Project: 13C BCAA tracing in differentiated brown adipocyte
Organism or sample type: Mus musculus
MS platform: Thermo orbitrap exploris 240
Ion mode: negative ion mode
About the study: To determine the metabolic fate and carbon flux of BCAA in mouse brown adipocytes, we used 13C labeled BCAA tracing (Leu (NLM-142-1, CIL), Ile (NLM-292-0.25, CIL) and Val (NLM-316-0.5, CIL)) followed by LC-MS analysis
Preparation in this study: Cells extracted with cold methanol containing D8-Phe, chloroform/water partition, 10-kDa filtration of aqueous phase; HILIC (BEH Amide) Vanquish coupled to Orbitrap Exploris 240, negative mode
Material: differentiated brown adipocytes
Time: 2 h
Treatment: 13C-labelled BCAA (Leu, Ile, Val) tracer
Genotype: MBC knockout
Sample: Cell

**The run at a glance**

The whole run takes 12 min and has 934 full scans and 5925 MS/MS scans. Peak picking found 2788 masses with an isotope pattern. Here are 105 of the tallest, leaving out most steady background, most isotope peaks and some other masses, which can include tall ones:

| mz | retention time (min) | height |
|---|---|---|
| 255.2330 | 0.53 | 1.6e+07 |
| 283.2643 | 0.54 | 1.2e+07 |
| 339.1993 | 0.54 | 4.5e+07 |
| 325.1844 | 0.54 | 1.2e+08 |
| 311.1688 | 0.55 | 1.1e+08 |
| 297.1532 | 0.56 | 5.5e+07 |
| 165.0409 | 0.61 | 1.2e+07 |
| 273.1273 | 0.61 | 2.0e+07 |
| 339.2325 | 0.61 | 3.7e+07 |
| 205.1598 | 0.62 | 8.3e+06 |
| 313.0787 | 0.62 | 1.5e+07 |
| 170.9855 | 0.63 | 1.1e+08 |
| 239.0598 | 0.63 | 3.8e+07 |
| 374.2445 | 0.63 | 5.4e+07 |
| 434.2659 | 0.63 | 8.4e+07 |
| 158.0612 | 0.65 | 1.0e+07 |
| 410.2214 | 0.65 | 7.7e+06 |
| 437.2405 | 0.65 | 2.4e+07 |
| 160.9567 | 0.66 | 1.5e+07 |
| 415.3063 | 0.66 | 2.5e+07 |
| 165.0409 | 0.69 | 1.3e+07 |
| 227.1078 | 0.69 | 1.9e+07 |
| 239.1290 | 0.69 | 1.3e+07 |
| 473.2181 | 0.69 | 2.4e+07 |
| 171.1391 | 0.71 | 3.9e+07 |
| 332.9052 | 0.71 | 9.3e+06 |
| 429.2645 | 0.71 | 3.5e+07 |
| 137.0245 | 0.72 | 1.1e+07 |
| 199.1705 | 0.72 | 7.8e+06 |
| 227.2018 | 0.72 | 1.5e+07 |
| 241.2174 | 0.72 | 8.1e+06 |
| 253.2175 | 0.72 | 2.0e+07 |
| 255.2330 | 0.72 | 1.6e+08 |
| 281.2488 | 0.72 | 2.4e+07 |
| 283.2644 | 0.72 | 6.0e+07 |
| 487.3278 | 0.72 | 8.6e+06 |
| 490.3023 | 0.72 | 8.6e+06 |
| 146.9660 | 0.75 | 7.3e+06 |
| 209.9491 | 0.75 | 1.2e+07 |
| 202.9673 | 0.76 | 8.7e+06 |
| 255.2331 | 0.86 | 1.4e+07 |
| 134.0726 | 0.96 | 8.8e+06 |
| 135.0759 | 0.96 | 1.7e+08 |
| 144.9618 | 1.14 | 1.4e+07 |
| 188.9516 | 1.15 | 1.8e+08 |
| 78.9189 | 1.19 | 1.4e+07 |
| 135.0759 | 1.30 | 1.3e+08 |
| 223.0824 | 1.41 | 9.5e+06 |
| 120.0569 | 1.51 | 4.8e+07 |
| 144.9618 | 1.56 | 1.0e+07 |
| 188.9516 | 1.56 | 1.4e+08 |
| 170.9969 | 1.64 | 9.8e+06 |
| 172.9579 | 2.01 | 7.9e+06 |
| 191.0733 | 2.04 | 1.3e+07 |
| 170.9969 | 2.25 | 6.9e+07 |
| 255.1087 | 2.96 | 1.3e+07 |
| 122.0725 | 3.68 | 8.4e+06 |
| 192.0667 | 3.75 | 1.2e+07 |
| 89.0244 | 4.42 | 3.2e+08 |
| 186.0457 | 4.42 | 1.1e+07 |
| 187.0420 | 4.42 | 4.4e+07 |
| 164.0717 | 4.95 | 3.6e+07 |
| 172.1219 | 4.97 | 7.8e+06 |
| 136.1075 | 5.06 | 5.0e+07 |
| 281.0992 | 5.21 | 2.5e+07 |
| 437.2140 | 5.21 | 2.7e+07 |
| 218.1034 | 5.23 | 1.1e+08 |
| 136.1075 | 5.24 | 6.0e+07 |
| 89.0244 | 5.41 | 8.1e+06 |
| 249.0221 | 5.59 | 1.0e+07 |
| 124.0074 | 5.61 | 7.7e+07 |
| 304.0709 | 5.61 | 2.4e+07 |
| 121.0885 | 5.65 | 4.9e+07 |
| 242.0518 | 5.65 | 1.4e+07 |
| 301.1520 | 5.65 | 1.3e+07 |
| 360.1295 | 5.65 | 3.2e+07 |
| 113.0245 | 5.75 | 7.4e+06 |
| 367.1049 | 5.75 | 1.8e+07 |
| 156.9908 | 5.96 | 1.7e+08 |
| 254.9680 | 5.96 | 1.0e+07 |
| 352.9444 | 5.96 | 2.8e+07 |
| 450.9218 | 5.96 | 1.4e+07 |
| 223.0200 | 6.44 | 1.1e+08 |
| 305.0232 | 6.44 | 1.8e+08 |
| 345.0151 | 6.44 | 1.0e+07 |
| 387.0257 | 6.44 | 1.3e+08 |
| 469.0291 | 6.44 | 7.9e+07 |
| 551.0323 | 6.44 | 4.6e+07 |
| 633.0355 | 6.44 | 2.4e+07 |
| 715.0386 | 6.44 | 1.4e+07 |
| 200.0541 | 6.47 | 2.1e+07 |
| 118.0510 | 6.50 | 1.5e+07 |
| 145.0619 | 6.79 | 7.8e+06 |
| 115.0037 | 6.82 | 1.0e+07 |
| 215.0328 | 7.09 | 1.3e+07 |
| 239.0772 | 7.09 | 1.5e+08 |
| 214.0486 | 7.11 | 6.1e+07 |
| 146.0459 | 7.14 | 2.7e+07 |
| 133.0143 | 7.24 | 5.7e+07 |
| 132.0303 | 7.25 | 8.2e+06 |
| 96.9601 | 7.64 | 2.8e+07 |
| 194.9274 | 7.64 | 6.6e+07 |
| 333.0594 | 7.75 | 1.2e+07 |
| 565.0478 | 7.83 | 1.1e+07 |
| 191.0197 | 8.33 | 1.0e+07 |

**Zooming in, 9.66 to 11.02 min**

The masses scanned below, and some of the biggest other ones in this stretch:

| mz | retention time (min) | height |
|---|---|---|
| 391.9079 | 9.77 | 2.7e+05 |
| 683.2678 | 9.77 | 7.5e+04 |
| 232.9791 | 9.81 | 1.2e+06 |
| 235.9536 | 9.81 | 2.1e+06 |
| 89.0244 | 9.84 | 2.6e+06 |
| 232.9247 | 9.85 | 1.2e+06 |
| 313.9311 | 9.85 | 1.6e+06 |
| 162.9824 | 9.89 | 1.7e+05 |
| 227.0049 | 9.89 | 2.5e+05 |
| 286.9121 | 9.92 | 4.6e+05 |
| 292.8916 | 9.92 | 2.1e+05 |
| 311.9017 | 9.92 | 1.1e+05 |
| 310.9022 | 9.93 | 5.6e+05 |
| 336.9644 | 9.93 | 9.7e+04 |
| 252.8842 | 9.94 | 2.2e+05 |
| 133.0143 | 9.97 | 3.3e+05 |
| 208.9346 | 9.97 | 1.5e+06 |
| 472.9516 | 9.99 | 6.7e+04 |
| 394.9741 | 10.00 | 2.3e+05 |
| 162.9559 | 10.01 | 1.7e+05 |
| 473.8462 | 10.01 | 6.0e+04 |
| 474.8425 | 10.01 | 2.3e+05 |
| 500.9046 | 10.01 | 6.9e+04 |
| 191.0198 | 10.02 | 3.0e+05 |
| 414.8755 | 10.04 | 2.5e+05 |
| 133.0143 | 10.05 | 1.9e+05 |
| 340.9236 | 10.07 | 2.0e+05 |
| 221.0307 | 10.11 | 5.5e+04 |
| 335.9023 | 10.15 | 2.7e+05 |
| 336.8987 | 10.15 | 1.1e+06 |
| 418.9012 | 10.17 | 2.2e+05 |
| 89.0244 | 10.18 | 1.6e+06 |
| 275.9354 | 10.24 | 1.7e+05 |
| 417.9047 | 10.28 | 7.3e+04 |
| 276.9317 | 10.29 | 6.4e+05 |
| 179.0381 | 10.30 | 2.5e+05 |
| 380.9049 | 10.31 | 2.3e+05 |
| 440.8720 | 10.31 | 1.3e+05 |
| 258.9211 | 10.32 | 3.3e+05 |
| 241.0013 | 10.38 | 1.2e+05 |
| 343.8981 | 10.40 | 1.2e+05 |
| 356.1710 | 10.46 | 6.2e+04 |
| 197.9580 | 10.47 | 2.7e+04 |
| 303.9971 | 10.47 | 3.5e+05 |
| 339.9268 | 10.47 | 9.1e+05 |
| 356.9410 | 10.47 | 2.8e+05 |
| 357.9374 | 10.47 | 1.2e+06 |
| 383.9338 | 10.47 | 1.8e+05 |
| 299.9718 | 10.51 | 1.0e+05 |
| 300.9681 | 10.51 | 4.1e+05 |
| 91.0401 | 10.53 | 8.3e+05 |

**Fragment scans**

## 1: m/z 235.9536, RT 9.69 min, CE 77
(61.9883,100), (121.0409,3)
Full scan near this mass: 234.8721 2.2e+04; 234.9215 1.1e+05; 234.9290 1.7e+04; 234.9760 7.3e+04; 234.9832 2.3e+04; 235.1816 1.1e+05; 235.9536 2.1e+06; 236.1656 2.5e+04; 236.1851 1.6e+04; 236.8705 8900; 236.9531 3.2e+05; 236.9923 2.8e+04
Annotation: Ranked ion formulas (unconfirmed): C5H3ClN3O4S-, score 0.20.

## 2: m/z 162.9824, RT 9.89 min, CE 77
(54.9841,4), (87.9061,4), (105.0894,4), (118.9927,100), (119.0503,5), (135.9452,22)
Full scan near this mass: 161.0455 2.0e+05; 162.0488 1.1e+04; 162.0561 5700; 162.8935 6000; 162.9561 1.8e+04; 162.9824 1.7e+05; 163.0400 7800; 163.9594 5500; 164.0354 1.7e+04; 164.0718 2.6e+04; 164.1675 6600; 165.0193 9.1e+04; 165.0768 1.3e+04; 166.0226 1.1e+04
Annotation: C3HF5O2, seen as [M-H]-; assigned to PFPrA, O=C(O)C(F)(F)C(F)(F)F.
Annotated peaks: 118.9927: C2F5-
Structure candidates for C3HF5O2 [M-H]-, most likely first: PFPrA, O=C(O)C(F)(F)C(F)(F)F 0.94 | not listed 0.06

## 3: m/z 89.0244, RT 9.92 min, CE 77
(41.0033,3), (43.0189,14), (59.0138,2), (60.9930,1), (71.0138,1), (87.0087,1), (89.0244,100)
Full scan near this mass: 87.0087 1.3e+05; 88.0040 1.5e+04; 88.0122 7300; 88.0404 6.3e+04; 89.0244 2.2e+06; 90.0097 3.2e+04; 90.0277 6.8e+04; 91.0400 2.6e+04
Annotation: The ion is C3H5O3-.
Annotated peaks: 89.0244: C3H5O3- precursor | 71.0138: C3H3O2- | 60.9930: CHO3- | 59.0138: C2H3O2- | 43.0189: C2H3O- | 41.0033: C2HO-

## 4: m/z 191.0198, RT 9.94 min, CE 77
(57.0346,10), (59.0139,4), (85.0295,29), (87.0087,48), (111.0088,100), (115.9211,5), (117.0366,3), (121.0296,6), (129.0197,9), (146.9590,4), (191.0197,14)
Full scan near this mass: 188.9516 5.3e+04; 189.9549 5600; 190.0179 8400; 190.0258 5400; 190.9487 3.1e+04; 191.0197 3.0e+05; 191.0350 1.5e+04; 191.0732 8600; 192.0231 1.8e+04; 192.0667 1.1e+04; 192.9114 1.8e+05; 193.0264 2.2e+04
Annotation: Level 2: Citric acid | C6H8O7 | [M-H]- | O=C(O)CC(O)(CC(=O)O)C(=O)O.
Annotated peaks: 191.0197: C6H7O7- precursor | 129.0197: C5H5O4- | 111.0088: C5H3O3- | 87.0087: C3H3O3- | 85.0295: C4H5O2- | 59.0139: C2H3O2- acetate or sugar cross-ring ion | 57.0346: C3H5O-

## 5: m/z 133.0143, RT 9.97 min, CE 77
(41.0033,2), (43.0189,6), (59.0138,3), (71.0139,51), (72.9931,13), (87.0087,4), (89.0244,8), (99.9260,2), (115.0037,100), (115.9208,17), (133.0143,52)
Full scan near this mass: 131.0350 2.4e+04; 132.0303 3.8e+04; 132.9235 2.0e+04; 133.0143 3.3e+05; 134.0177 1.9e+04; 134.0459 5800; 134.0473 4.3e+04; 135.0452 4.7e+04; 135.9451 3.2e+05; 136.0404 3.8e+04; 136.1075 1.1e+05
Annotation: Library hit: Malic acid; C4H6O5; [M-H]-; O=C(O)CC(O)C(=O)O.
Annotated peaks: 133.0143: C4H5O5- precursor | 115.0037: C4H3O4- | 89.0244: C3H5O3- | 87.0087: C3H3O3- | 72.9931: C2HO3- | 71.0139: C3H3O2- | 59.0138: C2H3O2- acetate or sugar cross-ring ion | 43.0189: C2H3O- | 41.0033: C2HO-

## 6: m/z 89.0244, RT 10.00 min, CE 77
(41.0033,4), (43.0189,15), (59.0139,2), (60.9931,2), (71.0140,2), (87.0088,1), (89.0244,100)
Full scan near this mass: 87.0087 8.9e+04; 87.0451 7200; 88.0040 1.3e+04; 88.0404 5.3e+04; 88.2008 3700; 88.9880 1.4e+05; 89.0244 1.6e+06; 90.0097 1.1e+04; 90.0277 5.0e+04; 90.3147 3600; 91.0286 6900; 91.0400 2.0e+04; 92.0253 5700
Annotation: The ion is C3H5O3-.
Annotated peaks: 89.0244: C3H5O3- precursor | 71.0140: C3H3O2- | 60.9931: CHO3- | 59.0139: C2H3O2- | 43.0189: C2H3O- | 41.0033: C2HO-

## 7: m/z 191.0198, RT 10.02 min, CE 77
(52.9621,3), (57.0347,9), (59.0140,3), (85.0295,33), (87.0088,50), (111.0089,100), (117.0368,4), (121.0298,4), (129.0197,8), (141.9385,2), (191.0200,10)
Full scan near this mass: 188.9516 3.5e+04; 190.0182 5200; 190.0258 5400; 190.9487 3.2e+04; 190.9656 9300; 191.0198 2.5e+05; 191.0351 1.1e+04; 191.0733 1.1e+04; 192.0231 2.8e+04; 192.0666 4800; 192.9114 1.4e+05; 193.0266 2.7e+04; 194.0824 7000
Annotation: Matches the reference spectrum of Citric acid. Formula C6H8O7, ion [M-H]-, structure O=C(O)CC(O)(CC(=O)O)C(=O)O.
Annotated peaks: 191.0200: C6H7O7- precursor | 129.0197: C5H5O4- | 111.0089: C5H3O3- | 87.0088: C3H3O3- | 85.0295: C4H5O2- | 59.0140: C2H3O2- acetate or sugar cross-ring ion | 57.0347: C3H5O-

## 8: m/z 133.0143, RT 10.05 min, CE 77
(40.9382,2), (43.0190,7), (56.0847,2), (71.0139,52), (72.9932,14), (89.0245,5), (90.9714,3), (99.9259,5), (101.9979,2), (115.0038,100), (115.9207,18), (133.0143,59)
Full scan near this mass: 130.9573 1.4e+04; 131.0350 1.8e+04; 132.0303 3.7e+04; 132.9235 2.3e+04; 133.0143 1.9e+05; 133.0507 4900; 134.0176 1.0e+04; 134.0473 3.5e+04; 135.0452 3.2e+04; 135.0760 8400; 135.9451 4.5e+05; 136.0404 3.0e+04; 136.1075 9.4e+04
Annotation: C4H6O5, seen as [M-H]-. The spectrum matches Malic acid, O=C(O)CC(O)C(=O)O (MSI level 2).
Annotated peaks: 133.0143: C4H5O5- precursor | 115.0038: C4H3O4- | 89.0245: C3H5O3- | 72.9932: C2HO3- | 71.0139: C3H3O2- | 43.0190: C2H3O-

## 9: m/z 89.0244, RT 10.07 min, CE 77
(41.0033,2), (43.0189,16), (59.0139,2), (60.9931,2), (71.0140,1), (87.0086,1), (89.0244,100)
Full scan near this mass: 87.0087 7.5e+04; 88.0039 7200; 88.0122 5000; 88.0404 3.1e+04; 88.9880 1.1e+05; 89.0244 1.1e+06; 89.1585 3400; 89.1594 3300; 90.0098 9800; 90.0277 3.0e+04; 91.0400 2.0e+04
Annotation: The ion is C3H5O3-.
Annotated peaks: 89.0244: C3H5O3- precursor | 71.0140: C3H3O2- | 60.9931: CHO3- | 59.0139: C2H3O2- | 43.0189: C2H3O- | 41.0033: C2HO-

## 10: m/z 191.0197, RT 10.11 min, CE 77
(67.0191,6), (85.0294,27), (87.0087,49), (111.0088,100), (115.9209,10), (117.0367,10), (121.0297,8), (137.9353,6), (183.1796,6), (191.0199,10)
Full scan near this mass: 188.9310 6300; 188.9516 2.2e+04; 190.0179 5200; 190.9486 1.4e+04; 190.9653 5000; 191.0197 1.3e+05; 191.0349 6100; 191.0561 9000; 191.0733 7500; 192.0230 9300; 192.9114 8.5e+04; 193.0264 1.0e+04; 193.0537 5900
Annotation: C6H8O7, seen as [M-H]-; assigned to Citric acid, O=C(O)CC(O)(CC(=O)O)C(=O)O.
Annotated peaks: 191.0199: C6H7O7- precursor | 111.0088: C5H3O3- | 87.0087: C3H3O3- | 85.0294: C4H5O2- | 67.0191: C4H3O-
Structure candidates for C6H8O7 [M-H]-, most likely first: Citric acid, O=C(O)CC(O)(CC(=O)O)C(=O)O 0.91 | not listed 0.09

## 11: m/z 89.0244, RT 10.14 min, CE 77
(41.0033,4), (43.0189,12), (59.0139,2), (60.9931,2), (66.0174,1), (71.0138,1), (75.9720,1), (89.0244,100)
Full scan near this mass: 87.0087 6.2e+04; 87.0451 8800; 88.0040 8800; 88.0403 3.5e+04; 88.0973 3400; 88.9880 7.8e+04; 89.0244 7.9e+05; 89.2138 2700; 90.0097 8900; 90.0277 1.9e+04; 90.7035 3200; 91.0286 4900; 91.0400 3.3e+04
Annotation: The ion is C3H5O3-.
Annotated peaks: 89.0244: C3H5O3- precursor | 71.0138: C3H3O2- | 60.9931: CHO3- | 59.0139: C2H3O2- | 43.0189: C2H3O- | 41.0033: C2HO-

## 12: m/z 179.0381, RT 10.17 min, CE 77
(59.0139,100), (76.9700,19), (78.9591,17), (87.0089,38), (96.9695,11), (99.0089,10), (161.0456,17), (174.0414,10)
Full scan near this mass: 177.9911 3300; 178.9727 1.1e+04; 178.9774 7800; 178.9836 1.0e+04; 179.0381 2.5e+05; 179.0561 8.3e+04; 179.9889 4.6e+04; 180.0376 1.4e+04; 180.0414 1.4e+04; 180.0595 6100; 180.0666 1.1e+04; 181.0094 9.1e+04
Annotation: Ion C6H11O4S-; neutral C6H12O4S, RDBE 1; structure open.
Annotated peaks: 99.0089: C4H3O3- | 87.0089: C3H3O3- | 76.9700: CHO2S- | 59.0139: C2H3O2-

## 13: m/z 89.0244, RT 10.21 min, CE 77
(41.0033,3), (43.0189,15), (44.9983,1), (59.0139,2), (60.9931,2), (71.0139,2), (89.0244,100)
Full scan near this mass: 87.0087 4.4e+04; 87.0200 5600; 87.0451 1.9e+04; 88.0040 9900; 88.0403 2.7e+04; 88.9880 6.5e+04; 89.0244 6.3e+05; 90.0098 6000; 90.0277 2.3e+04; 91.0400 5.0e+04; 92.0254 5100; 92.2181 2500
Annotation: The ion is C3H5O3-.
Annotated peaks: 89.0244: C3H5O3- precursor | 71.0139: C3H3O2- | 60.9931: CHO3- | 59.0139: C2H3O2- | 44.9983: CHO2- | 43.0189: C2H3O- | 41.0033: C2HO-

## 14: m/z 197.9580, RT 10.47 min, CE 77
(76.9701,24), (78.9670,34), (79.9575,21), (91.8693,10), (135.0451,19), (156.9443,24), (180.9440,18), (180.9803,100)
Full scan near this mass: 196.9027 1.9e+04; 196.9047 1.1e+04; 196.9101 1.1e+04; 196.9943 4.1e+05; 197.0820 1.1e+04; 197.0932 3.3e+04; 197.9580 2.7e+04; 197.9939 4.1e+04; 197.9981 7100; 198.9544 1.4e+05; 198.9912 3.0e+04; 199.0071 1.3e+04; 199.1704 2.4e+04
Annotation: Likely inorganic or metal-containing ion. The spectrum may be mixed.

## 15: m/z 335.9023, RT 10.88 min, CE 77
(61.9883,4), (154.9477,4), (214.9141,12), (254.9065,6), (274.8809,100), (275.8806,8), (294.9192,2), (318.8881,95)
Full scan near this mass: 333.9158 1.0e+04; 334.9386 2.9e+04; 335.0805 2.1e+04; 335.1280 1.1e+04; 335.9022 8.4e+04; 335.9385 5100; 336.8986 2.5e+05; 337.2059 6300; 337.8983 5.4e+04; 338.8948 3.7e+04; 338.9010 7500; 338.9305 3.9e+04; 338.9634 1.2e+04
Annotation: Likely inorganic or metal-containing ion.

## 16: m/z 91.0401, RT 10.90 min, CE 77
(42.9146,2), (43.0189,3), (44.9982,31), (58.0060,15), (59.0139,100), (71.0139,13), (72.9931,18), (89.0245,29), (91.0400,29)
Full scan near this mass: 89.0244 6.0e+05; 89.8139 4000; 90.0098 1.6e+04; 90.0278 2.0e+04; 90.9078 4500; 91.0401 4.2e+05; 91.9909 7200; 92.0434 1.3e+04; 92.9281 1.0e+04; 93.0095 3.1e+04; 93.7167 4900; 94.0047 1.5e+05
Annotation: Tentatively Glycerol, OCC(O)CO (C3H8O3, [M-H]-).
Annotated peaks: 91.0400: C3H7O3- precursor | 59.0139: C2H3O2- | 44.9982: CHO2-
Structure candidates for C3H8O3 [M-H]-, most likely first: Glycerol, OCC(O)CO 0.67 | not listed 0.33

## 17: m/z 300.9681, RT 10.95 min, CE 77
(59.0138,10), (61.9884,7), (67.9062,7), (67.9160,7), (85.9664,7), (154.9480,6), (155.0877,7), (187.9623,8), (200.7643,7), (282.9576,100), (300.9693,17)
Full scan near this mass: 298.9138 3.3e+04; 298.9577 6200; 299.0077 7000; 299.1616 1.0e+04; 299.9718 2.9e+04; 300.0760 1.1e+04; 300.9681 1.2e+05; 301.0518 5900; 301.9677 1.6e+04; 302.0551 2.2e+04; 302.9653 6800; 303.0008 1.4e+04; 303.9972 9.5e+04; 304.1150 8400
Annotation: Likely inorganic or metal-containing ion. A better scan would help confirm this.

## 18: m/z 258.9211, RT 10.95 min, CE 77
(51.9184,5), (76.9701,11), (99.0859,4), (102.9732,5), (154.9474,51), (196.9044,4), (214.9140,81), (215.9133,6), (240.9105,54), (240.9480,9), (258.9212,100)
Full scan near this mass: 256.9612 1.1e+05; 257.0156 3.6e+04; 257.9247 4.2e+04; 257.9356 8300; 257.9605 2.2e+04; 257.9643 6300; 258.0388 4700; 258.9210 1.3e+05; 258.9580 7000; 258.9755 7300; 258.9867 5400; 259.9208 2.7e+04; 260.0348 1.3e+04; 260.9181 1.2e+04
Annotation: Likely inorganic or metal-containing ion.

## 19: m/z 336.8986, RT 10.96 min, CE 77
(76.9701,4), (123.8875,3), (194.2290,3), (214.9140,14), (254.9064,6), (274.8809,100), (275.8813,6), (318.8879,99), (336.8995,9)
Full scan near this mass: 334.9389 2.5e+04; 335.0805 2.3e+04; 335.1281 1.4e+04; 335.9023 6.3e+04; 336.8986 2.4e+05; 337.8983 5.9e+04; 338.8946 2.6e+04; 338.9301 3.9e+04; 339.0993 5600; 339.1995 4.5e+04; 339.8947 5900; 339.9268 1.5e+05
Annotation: Likely inorganic or metal-containing ion.

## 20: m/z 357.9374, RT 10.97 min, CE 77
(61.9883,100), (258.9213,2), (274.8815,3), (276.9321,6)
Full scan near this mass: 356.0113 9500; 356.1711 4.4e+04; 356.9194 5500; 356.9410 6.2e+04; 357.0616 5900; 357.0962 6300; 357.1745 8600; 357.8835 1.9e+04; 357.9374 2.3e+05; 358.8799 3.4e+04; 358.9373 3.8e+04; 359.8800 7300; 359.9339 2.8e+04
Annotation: Ranked ion formulas (unconfirmed): C7H6NO12P2-, score 0.27.

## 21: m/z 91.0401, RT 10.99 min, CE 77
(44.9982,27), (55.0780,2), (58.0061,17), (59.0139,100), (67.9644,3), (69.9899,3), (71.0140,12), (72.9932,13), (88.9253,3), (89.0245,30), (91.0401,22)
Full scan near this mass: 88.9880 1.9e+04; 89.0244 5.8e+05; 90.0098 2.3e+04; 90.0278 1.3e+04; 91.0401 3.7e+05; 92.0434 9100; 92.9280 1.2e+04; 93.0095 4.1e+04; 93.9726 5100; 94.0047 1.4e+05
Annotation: Tentatively Glycerol, OCC(O)CO (C3H8O3, [M-H]-).
Annotated peaks: 91.0401: C3H7O3- precursor | 59.0139: C2H3O2- | 44.9982: CHO2-
Structure candidates for C3H8O3 [M-H]-, most likely first: Glycerol, OCC(O)CO 0.67 | not listed 0.33

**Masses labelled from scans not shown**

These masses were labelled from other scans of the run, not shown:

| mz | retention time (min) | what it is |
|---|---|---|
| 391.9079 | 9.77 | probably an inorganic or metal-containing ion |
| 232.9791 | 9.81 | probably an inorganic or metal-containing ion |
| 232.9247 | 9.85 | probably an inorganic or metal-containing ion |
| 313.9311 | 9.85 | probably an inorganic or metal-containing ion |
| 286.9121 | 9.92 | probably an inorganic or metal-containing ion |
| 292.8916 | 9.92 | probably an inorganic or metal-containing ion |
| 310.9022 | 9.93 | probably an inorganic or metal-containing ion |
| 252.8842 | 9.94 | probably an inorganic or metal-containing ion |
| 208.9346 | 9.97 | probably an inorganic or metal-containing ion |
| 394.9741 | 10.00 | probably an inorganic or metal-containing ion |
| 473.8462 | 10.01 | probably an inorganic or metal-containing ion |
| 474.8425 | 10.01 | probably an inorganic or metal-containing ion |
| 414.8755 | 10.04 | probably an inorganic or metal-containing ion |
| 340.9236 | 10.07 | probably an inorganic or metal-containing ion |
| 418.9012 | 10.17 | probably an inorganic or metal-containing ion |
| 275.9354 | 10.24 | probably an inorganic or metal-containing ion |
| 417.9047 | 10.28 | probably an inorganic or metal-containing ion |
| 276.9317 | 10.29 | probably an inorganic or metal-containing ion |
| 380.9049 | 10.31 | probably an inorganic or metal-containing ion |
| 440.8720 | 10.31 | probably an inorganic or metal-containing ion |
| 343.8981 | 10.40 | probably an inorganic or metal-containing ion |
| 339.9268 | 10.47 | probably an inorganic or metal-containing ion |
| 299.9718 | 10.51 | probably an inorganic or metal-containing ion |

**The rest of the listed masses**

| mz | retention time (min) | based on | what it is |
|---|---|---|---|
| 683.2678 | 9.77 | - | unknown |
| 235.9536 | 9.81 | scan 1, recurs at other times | unknown (perhaps background, or a peak's tail) |
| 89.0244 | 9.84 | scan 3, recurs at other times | C3H5O3- (perhaps background, or a peak's tail) |
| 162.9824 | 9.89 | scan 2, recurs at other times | PFPrA, C3HF5O2 [M-H]- (perhaps background, or a peak's tail) |
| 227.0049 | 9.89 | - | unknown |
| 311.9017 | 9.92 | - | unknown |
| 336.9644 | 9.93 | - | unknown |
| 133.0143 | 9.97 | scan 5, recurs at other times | putatively Malic acid, C4H6O5 [M-H]- (perhaps background, or a peak's tail) |
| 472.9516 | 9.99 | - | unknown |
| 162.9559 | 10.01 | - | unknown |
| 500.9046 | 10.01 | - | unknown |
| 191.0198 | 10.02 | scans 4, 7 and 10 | putatively Citric acid, C6H8O7 [M-H]- |
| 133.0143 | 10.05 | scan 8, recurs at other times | putatively Malic acid, C4H6O5 [M-H]- (perhaps background, or a peak's tail) |
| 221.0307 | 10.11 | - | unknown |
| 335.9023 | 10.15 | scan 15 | probably an inorganic or metal-containing ion |
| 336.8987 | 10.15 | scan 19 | probably an inorganic or metal-containing ion |
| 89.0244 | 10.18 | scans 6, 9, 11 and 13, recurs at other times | C3H5O3- (perhaps background, or a peak's tail) |
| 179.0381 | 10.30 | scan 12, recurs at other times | C6H11O4S- (perhaps background, or a peak's tail) |
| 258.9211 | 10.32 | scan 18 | probably an inorganic or metal-containing ion |
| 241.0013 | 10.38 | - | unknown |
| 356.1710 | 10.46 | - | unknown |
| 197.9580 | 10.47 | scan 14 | probably an inorganic or metal-containing ion |
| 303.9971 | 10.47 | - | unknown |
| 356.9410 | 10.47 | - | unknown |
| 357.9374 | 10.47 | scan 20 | unknown |
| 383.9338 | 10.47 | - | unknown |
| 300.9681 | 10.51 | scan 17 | probably an inorganic or metal-containing ion |
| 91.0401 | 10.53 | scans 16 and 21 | tentatively Glycerol, C3H8O3 [M-H]- |